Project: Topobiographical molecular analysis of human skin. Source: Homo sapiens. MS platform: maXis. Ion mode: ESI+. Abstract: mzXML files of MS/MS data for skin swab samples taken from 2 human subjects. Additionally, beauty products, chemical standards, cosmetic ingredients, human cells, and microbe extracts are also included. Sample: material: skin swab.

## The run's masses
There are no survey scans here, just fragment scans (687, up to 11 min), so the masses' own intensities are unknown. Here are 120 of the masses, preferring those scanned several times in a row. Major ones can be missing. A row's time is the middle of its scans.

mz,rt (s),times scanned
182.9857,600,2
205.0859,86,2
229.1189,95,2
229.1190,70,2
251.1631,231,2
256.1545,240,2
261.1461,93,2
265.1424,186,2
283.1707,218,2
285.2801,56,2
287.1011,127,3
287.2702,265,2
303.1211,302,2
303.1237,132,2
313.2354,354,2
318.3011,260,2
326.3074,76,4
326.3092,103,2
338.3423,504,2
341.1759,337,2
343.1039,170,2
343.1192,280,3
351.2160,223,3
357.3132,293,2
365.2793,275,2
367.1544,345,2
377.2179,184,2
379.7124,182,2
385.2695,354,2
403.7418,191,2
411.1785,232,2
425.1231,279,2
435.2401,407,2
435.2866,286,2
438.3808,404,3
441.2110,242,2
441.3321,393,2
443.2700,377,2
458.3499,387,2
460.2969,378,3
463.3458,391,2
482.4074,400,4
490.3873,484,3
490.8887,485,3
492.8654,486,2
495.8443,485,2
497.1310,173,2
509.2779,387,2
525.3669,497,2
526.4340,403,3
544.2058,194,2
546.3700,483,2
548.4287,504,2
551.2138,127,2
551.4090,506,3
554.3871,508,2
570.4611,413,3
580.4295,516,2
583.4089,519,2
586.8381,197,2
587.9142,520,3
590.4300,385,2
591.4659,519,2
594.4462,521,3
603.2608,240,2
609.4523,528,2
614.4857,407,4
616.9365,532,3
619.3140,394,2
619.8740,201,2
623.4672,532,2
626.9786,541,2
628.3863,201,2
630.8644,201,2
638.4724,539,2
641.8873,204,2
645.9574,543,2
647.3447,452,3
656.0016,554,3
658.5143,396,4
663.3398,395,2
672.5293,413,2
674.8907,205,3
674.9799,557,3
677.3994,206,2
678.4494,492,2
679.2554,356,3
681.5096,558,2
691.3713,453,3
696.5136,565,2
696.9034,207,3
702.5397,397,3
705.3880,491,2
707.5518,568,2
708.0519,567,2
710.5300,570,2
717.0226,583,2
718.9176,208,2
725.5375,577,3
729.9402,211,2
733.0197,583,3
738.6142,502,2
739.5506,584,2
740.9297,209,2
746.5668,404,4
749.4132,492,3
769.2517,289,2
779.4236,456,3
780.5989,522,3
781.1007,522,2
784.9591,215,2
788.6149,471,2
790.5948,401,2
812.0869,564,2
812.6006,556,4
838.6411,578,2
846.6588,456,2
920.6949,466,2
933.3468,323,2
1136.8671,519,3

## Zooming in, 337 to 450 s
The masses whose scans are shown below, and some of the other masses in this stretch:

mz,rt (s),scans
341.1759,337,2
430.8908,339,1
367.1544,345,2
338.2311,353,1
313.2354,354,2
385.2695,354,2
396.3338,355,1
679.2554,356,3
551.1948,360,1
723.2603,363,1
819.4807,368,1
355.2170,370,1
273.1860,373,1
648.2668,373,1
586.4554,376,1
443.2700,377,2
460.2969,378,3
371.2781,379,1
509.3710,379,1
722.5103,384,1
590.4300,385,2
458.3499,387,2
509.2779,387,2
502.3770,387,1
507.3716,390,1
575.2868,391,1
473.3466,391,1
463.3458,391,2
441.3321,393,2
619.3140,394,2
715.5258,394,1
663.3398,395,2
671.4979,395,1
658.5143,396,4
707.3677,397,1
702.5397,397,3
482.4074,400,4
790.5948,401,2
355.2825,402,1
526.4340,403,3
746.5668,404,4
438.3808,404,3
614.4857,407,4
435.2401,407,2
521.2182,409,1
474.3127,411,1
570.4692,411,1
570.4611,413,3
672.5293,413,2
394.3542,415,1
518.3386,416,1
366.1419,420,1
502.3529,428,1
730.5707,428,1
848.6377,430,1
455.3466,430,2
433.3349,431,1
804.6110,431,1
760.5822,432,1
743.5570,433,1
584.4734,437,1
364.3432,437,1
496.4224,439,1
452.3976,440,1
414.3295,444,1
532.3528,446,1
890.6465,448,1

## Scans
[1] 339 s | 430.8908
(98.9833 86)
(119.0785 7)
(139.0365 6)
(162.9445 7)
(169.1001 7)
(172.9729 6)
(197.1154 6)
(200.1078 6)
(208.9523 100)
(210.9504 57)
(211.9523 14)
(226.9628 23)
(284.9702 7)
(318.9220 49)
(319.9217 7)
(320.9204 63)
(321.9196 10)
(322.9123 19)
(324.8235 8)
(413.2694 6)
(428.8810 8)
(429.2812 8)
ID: Likely inorganic or metal-containing ion.

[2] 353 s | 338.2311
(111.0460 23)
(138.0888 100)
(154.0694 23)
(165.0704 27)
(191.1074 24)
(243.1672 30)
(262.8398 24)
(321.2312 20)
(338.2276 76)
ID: Best ion formula, uncertain: C17H33NNaO4+. Another ion of the same compound would help confirm this.

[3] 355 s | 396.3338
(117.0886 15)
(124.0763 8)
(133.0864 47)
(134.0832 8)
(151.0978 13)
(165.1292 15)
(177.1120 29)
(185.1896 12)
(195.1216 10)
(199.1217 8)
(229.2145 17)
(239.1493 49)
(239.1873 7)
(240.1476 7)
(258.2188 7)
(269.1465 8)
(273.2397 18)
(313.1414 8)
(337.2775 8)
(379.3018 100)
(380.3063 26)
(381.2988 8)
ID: Ion C20H46NO6+, likely [M+NH4]+ of C20H42O6; structure open. Likely class: Organooxygen compounds. This scan alone may not settle the call.
Assigned peaks: 117.0886 = C6H13O2+; 133.0864 = C6H13O3+; 177.1120 = C8H17O4+; 185.1896 = C12H25O+; 195.1216 = C8H19O5+; 239.1493 = C10H23O6+; 379.3018 = C20H43O6+ loss of NH3
Candidates for C20H42O6 [M+NH4]+, with the chance of each: 2-[2-[2-[2-(2-decoxyethoxy)ethoxy]ethoxy]ethoxy]ethanol, CCCCCCCCCCOCCOCCOCCOCCOCCO 0.28; CC(C)CCCCCCCOCCOCCOCCOCCOCCO 0.09; CCCCCCC(C)CCOCCOCCOCCOCCOCCO 0.04; CCCCC(C)CCCCOCCOCCOCCOCCOCCO 0.04; CCCCCCCC(C)COCCOCCOCCOCCOCCO 0.04; not listed 0.51

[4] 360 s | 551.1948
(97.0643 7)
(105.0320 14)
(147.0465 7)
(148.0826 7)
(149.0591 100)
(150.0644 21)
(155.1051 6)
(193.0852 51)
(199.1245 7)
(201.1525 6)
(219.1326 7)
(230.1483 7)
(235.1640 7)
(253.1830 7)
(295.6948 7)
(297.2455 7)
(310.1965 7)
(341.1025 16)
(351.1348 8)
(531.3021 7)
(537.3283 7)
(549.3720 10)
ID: Ion C30H31O10+, likely [M+H]+ of C30H30O10; structure open. This scan alone may not settle the call.
Assigned peaks: 97.0643 = C6H9O+; 105.0320 = C7H5O+; 149.0591 = C9H9O2+; 155.1051 = C9H15O2+; 193.0852 = C11H13O3+; 341.1025 = C19H17O6+; 351.1348 = C25H19O2+
Candidates for C30H30O10 [M+H]+, with the chance of each: O=C(OCCOCCOC(=O)c1ccccc1C(=O)OCCOCCOC(=O)c1ccccc1)c1ccccc1 (in silico) 0.18; not listed 0.82

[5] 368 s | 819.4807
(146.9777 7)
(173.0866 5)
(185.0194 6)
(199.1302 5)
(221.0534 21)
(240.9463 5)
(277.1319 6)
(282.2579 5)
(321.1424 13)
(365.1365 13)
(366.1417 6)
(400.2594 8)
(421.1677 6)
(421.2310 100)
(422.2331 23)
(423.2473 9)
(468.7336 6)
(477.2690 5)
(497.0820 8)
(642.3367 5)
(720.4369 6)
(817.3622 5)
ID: Tentatively Tri(butoxyethyl)phosphate, CCCCOCCOP(=O)(OCCOCCCC)OCCOCCCC or a related isomer (C18H39O7P, [2M+Na]+). Another ion of the same compound would help confirm this.

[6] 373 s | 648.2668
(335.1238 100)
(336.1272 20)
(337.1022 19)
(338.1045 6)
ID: Best ion formula, uncertain: C38H40NaO8+. What was isolated is the M+1 isotope of that ion.

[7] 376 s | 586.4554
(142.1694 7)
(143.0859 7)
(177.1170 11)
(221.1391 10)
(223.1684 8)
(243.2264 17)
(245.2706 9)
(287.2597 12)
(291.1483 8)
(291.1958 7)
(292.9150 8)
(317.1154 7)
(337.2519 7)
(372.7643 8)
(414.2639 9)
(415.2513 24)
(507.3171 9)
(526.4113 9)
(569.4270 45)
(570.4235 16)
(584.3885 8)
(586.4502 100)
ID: Ion formula C29H64NO10+; adduct and structure open. Likely class: Organooxygen compounds. This scan alone may not settle the call.
Assigned peaks: 143.0859 = C11H11+; 221.1391 = C10H21O5+; 223.1684 = C14H23O2+; 291.1958 = C18H27O3+; 414.2639 = C18H40NO9+; 415.2513 = C18H39O10+; 569.4270 = C29H61O10+ loss of NH3; 570.4235 = C28H60NO10+ loss of CH4; 586.4502 = C29H64NO10+ precursor

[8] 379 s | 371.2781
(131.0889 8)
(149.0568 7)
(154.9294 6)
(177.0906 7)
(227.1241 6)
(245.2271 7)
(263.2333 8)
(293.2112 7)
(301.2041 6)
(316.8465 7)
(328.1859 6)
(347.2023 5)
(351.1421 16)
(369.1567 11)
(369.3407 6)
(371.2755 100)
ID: Best ion formula, uncertain: C19H40NaO5+. Another ion of the same compound would help confirm this.

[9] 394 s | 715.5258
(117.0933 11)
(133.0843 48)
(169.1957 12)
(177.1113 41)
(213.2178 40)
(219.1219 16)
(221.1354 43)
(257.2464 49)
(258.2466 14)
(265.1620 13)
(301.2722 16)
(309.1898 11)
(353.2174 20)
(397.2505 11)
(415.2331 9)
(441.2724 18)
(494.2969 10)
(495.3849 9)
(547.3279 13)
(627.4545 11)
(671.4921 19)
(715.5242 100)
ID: Best ion formula, uncertain: C36H75O13+. This scan alone may not settle the call.
Assigned peaks: 133.0843 = C6H13O3+; 169.1957 = C12H25+; 177.1113 = C8H17O4+; 213.2178 = C14H29O+; 219.1219 = C10H19O5+; 221.1354 = C10H21O5+; 257.2464 = C16H33O2+; 265.1620 = C12H25O6+; 301.2722 = C18H37O3+; 309.1898 = C14H29O7+; 353.2174 = C16H33O8+; 495.3849 = C26H55O8+; 547.3279 = C24H51O13+; 671.4921 = C34H71O12+ loss of C2H4O; 715.5242 = C36H75O13+ precursor
Candidates for C36H74O13 [M+H]+, with the chance of each: CCCCCCCCCCCCOCCOCCOCCOCCOCCOCCOCCOCCOCCOCCOCCOCCO 0.24; CCCCCCCCCCCCC(O)COCCOCCOCCOCCOCCOCCOCCOCCOCCOCCOCCO 0.03; not listed 0.73

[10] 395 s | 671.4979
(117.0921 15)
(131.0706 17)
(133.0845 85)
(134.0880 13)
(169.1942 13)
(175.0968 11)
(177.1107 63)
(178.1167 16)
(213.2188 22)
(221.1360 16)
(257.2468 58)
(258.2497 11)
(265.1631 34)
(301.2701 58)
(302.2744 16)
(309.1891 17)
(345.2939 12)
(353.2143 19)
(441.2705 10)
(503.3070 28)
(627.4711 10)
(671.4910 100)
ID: Best ion formula, uncertain: C34H71O12+. Another ion of the same compound would help confirm this.
Assigned peaks: 117.0921 = C6H13O2+; 131.0706 = C6H11O3+; 133.0845 = C6H13O3+; 169.1942 = C12H25+; 175.0968 = C8H15O4+; 177.1107 = C8H17O4+; 213.2188 = C14H29O+; 221.1360 = C10H21O5+; 257.2468 = C16H33O2+; 265.1631 = C12H25O6+; 301.2701 = C18H37O3+; 309.1891 = C14H29O7+; 345.2939 = C20H41O4+; 353.2143 = C16H33O8+; 441.2705 = C20H41O10+; 503.3070 = C22H47O12+; 627.4711 = C32H67O11+ loss of C2H4O; 671.4910 = C34H71O12+ precursor

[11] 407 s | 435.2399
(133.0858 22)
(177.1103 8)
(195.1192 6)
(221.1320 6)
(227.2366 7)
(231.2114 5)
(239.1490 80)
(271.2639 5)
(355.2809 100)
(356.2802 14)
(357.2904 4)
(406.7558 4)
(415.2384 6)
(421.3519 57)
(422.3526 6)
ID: Best ion formula, uncertain: C19H40NaO7S+. This scan alone may not settle the call.
Assigned peaks: 133.0858 = C6H13O3+; 177.1103 = C8H17O4+; 195.1192 = C12H19S+; 227.2366 = C15H31O+; 239.1490 = C10H23O6+; 271.2639 = C17H35O2+; 355.2809 = C19H40NaO4+ loss of SO3
Candidates for C19H40O7S [M+Na]+, with the chance of each: 2-[2-(2-tridecoxyethoxy)ethoxy]ethyl hydrogen sulfate, CCCCCCCCCCCCCOCCOCCOCCOS(=O)(=O)O 0.25; not listed 0.75

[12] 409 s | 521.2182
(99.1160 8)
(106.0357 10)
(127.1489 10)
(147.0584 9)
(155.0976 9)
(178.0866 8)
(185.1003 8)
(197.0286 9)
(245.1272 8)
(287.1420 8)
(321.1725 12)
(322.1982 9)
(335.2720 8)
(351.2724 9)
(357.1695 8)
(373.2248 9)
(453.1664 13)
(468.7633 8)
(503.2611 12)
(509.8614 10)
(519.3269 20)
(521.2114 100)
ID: Best ion formula, uncertain: C28H34NaO8+. Another ion of the same compound would help confirm this.

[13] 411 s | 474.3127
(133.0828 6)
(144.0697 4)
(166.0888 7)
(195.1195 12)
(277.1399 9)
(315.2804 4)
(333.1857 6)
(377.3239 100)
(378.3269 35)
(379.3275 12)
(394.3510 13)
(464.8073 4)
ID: Best ion formula, uncertain: C21H48NO8S+. This scan alone may not settle the call.
Assigned peaks: 166.0888 = C6H16NO2S+; 377.3239 = C21H45O5+ loss of H3NO3S
Candidates for C21H44O8S [M+NH4]+, with the chance of each: CCCCCCCCCCCCCOCCOCCOCCOCCOS(=O)(=O)O 0.32; not listed 0.68

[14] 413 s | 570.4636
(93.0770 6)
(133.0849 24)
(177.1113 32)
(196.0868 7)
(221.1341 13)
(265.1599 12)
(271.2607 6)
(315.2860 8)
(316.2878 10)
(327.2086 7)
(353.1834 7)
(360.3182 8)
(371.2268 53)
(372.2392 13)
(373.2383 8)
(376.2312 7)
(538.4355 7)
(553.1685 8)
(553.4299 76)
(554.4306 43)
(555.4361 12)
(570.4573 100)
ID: Best ion formula, uncertain: C29H64NO9+.
Assigned peaks: 133.0849 = C6H13O3+; 177.1113 = C8H17O4+; 271.2607 = C17H35O2+; 371.2268 = C16H35O9+; 553.4299 = C29H61O9+ loss of NH3; 570.4573 = C29H64NO9+ precursor
Candidates for C29H60O9 [M+NH4]+, with the chance of each: CCCCCCCCCCCCCOCCOCCOCCOCCOCCOCCOCCOCCO 0.28; CC(C)CCCCCCCCCCOCCOCCOCCOCCOCCOCCOCCOCCO 0.04; not listed 0.68

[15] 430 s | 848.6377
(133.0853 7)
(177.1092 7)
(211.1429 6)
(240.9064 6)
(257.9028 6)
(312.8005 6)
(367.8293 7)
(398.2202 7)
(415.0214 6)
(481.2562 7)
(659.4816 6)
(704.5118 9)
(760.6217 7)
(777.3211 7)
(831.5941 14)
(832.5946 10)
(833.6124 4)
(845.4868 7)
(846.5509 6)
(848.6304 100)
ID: Best ion formula, uncertain: C42H90NO15+. This scan alone may not settle the call.

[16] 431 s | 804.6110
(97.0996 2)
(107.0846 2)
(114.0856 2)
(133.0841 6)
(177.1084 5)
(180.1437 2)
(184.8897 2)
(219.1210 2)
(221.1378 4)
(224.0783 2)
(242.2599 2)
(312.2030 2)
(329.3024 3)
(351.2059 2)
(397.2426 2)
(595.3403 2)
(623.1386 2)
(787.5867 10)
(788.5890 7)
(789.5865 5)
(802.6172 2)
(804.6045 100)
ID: Best ion formula, uncertain: C40H86NO14+. This scan alone may not settle the call.

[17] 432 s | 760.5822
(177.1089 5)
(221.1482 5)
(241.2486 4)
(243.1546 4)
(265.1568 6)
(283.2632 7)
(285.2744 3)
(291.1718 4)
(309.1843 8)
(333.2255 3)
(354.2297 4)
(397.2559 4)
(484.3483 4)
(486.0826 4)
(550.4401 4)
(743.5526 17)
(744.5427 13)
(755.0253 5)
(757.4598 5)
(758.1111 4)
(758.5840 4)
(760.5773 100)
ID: Best ion formula, uncertain: C38H82NO13+. This scan alone may not settle the call.
Assigned peaks: 241.2486 = C16H33O+; 265.1568 = C19H21O+; 283.2632 = C18H35O2+; 285.2744 = C18H37O2+; 291.1718 = C21H23O+; 309.1843 = C21H25O2+; 333.2255 = C17H33O6+; 354.2297 = C19H32NO5+; 397.2559 = C22H37O6+; 484.3483 = C23H50NO9+; 743.5526 = C38H79O13+ loss of NH3; 744.5427 = C37H78NO13+ loss of CH4; 760.5773 = C38H82NO13+ precursor

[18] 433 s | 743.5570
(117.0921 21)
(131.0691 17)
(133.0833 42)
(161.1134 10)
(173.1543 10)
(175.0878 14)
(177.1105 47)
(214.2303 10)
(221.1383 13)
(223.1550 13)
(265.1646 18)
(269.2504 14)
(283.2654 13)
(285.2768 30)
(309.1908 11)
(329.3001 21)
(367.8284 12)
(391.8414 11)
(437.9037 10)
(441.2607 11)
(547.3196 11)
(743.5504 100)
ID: Best ion formula, uncertain: C38H79O13+. Another ion of the same compound would help confirm this.
Assigned peaks: 117.0921 = C6H13O2+; 131.0691 = C6H11O3+; 133.0833 = C6H13O3+; 173.1543 = C10H21O2+; 177.1105 = C8H17O4+; 221.1383 = C10H21O5+; 223.1550 = C10H23O5+; 265.1646 = C12H25O6+; 285.2768 = C18H37O2+; 309.1908 = C14H29O7+; 329.3001 = C20H41O3+; 743.5504 = C38H79O13+ precursor

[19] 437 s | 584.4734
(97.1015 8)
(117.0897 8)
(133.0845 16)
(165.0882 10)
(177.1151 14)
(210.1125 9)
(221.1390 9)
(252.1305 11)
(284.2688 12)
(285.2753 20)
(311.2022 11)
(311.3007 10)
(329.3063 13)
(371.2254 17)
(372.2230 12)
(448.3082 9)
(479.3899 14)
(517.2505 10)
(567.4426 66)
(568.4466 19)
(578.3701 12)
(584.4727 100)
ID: Ion formula C30H66NO9+; adduct and structure open. Likely class: Organooxygen compounds. This scan alone may not settle the call.
Assigned peaks: 97.1015 = C7H13+; 117.0897 = C6H13O2+; 133.0845 = C6H13O3+; 165.0882 = C10H13O2+; 210.1125 = C11H16NO3+; 221.1390 = C10H21O5+; 285.2753 = C18H37O2+; 371.2254 = C16H35O9+; 372.2230 = C15H34NO9+; 479.3899 = C26H55O7+; 567.4426 = C30H63O9+ loss of NH3; 584.4727 = C30H66NO9+ precursor

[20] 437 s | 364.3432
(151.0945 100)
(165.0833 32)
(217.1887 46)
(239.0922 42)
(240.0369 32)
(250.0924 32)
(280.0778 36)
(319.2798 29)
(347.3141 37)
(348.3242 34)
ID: Ion formula C20H46NO4+; adduct and structure open. This scan alone may not settle the call. Much of the strong signal is not assigned to this ion.

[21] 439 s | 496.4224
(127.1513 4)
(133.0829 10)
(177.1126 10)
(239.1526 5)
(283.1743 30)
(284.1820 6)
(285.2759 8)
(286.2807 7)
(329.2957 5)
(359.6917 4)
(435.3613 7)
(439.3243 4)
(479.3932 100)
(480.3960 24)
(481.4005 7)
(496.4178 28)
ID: Best ion formula, uncertain: C26H58NO7+. Another ion of the same compound would help confirm this.
Assigned peaks: 283.1743 = C12H27O7+; 435.3613 = C24H51O6+ loss of C2H7NO; 479.3932 = C26H55O7+ loss of NH3; 496.4178 = C26H58NO7+ precursor

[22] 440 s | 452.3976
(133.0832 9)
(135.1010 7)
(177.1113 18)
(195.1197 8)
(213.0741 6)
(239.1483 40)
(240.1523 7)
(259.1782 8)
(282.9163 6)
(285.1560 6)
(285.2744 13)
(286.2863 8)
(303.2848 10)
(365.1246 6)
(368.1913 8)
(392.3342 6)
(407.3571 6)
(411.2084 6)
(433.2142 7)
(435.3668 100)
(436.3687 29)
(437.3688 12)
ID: Tentatively CCCCCCCCCCCCCCOCCOCCOCCOCCOCCO or a related isomer (C24H50O6, [M+NH4]+).
Assigned peaks: 135.1010 = C6H15O3+; 195.1197 = C8H19O5+; 239.1483 = C10H23O6+; 303.2848 = C18H39O3+; 392.3342 = C21H46NO5+ loss of C3H8O; 435.3668 = C24H51O6+ loss of NH3

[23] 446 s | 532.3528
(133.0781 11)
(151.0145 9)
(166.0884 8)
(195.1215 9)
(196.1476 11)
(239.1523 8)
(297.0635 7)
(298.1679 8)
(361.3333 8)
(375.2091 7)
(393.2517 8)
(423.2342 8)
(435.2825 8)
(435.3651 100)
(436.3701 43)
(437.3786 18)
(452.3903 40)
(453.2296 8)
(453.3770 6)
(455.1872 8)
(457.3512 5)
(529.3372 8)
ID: Best ion formula, uncertain: C24H54NO9S+. This scan alone may not settle the call.

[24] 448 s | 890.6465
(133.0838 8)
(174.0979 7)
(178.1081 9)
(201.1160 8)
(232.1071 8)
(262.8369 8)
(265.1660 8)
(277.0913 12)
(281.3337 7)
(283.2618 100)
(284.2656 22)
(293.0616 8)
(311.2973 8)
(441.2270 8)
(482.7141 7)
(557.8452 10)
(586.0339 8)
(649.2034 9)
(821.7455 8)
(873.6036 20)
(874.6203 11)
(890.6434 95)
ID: Tentatively CCCCC=CCCCCCCCC(=O)OC(CO)COP(=O)(O)OCC(COC(=O)CCCCCCCCCCCCC)OC(=O)CCCCCCCC=CCCCC or a related isomer (C48H89O11P, [M+NH4]+).
Assigned peaks: 178.1081 = C7H16NO4+; 232.1071 = C10H19NO3P+; 277.0913 = C11H17O8+; 283.2618 = C18H35O2+; 874.6203 = C47H89NO11P+ loss of CH4; 890.6434 = C48H93NO11P+ precursor

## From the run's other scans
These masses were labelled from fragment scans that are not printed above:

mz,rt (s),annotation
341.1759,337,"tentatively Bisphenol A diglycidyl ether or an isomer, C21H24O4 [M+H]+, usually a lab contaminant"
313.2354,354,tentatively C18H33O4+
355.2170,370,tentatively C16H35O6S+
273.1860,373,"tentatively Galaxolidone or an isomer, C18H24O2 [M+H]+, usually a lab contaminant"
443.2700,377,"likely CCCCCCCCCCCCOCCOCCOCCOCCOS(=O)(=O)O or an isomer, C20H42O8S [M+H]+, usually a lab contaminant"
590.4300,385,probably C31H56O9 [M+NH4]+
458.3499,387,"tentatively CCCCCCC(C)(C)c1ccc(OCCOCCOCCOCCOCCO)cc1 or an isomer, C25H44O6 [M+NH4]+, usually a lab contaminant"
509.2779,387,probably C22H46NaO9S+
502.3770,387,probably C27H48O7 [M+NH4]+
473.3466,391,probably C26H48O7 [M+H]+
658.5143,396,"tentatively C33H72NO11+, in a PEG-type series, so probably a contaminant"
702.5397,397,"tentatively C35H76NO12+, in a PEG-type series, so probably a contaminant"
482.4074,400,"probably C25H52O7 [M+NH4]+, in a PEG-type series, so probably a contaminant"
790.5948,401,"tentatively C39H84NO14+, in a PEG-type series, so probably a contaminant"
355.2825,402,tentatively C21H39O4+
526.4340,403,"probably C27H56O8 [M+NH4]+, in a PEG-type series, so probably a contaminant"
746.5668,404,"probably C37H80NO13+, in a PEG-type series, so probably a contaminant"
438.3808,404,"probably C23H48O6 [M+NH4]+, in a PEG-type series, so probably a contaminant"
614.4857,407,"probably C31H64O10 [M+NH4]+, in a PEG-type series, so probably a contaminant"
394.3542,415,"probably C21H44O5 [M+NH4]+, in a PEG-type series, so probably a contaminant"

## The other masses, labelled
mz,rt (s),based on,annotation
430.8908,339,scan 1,probably an inorganic or metal-containing ion
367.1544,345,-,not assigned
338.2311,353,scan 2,tentatively C17H33NNaO4+
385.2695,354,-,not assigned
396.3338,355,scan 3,probably C20H42O6 [M+NH4]+
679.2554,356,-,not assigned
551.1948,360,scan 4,probably C30H30O10 [M+H]+
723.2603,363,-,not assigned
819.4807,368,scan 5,"tentatively Tri(butoxyethyl)phosphate or an isomer, C18H39O7P [2M+Na]+, usually a lab contaminant"
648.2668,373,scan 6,perhaps an isotope peak of C38H40NaO8+
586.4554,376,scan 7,probably C29H64NO10+
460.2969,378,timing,"probably [M+NH4]+ of the molecule that gives 443.2700 (likely CCCCCCCCCCCCOCCOCCOCCOCCOS(=O)(=O)O or an isomer), usually a lab contaminant"
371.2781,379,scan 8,tentatively C19H40NaO5+
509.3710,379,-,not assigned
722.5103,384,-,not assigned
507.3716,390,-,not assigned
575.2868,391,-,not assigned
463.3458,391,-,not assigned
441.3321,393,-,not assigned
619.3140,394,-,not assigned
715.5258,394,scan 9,tentatively C36H75O13+
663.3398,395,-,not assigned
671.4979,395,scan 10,tentatively C34H71O12+
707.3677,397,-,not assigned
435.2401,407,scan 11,tentatively C19H40NaO7S+
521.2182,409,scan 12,tentatively C28H34NaO8+
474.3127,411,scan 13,tentatively C21H48NO8S+
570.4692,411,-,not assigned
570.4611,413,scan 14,"tentatively C29H64NO9+, in a PEG-type series, so probably a contaminant"
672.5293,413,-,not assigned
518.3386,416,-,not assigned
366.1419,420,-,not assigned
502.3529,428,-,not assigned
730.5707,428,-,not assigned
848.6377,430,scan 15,tentatively C42H90NO15+
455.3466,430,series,"likely an ethoxylated polymer, one of a series with steps of C2H4O"
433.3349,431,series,"likely an ethoxylated polymer, one of a series with steps of C2H4O"
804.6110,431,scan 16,tentatively C40H86NO14+
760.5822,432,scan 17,tentatively C38H82NO13+
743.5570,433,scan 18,tentatively C38H79O13+
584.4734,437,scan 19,probably C30H66NO9+
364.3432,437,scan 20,probably C20H46NO4+ (the spectrum may be mixed)
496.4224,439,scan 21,tentatively C26H58NO7+
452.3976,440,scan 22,"tentatively CCCCCCCCCCCCCCOCCOCCOCCOCCOCCO or an isomer, C24H50O6 [M+NH4]+, usually a lab contaminant"
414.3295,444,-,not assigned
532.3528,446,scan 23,tentatively C24H54NO9S+
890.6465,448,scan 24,"tentatively CCCCC=CCCCCCCCC(=O)OC(CO)COP(=O)(O)OCC(COC(=O)CCCCCCCCCCCCC)OC(=O)CCCCCCCC=CCCCC or an isomer, C48H89O11P [M+NH4]+"

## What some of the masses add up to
- At 377 s, 2 masses probably come from one molecule, likely CCCCCCCCCCCCOCCOCCOCCOCCOS(=O)(=O)O or an isomer (C20H42O8S), usually a lab contaminant: 443.2700 [M+H]+ and 460.2969 [M+NH4]+.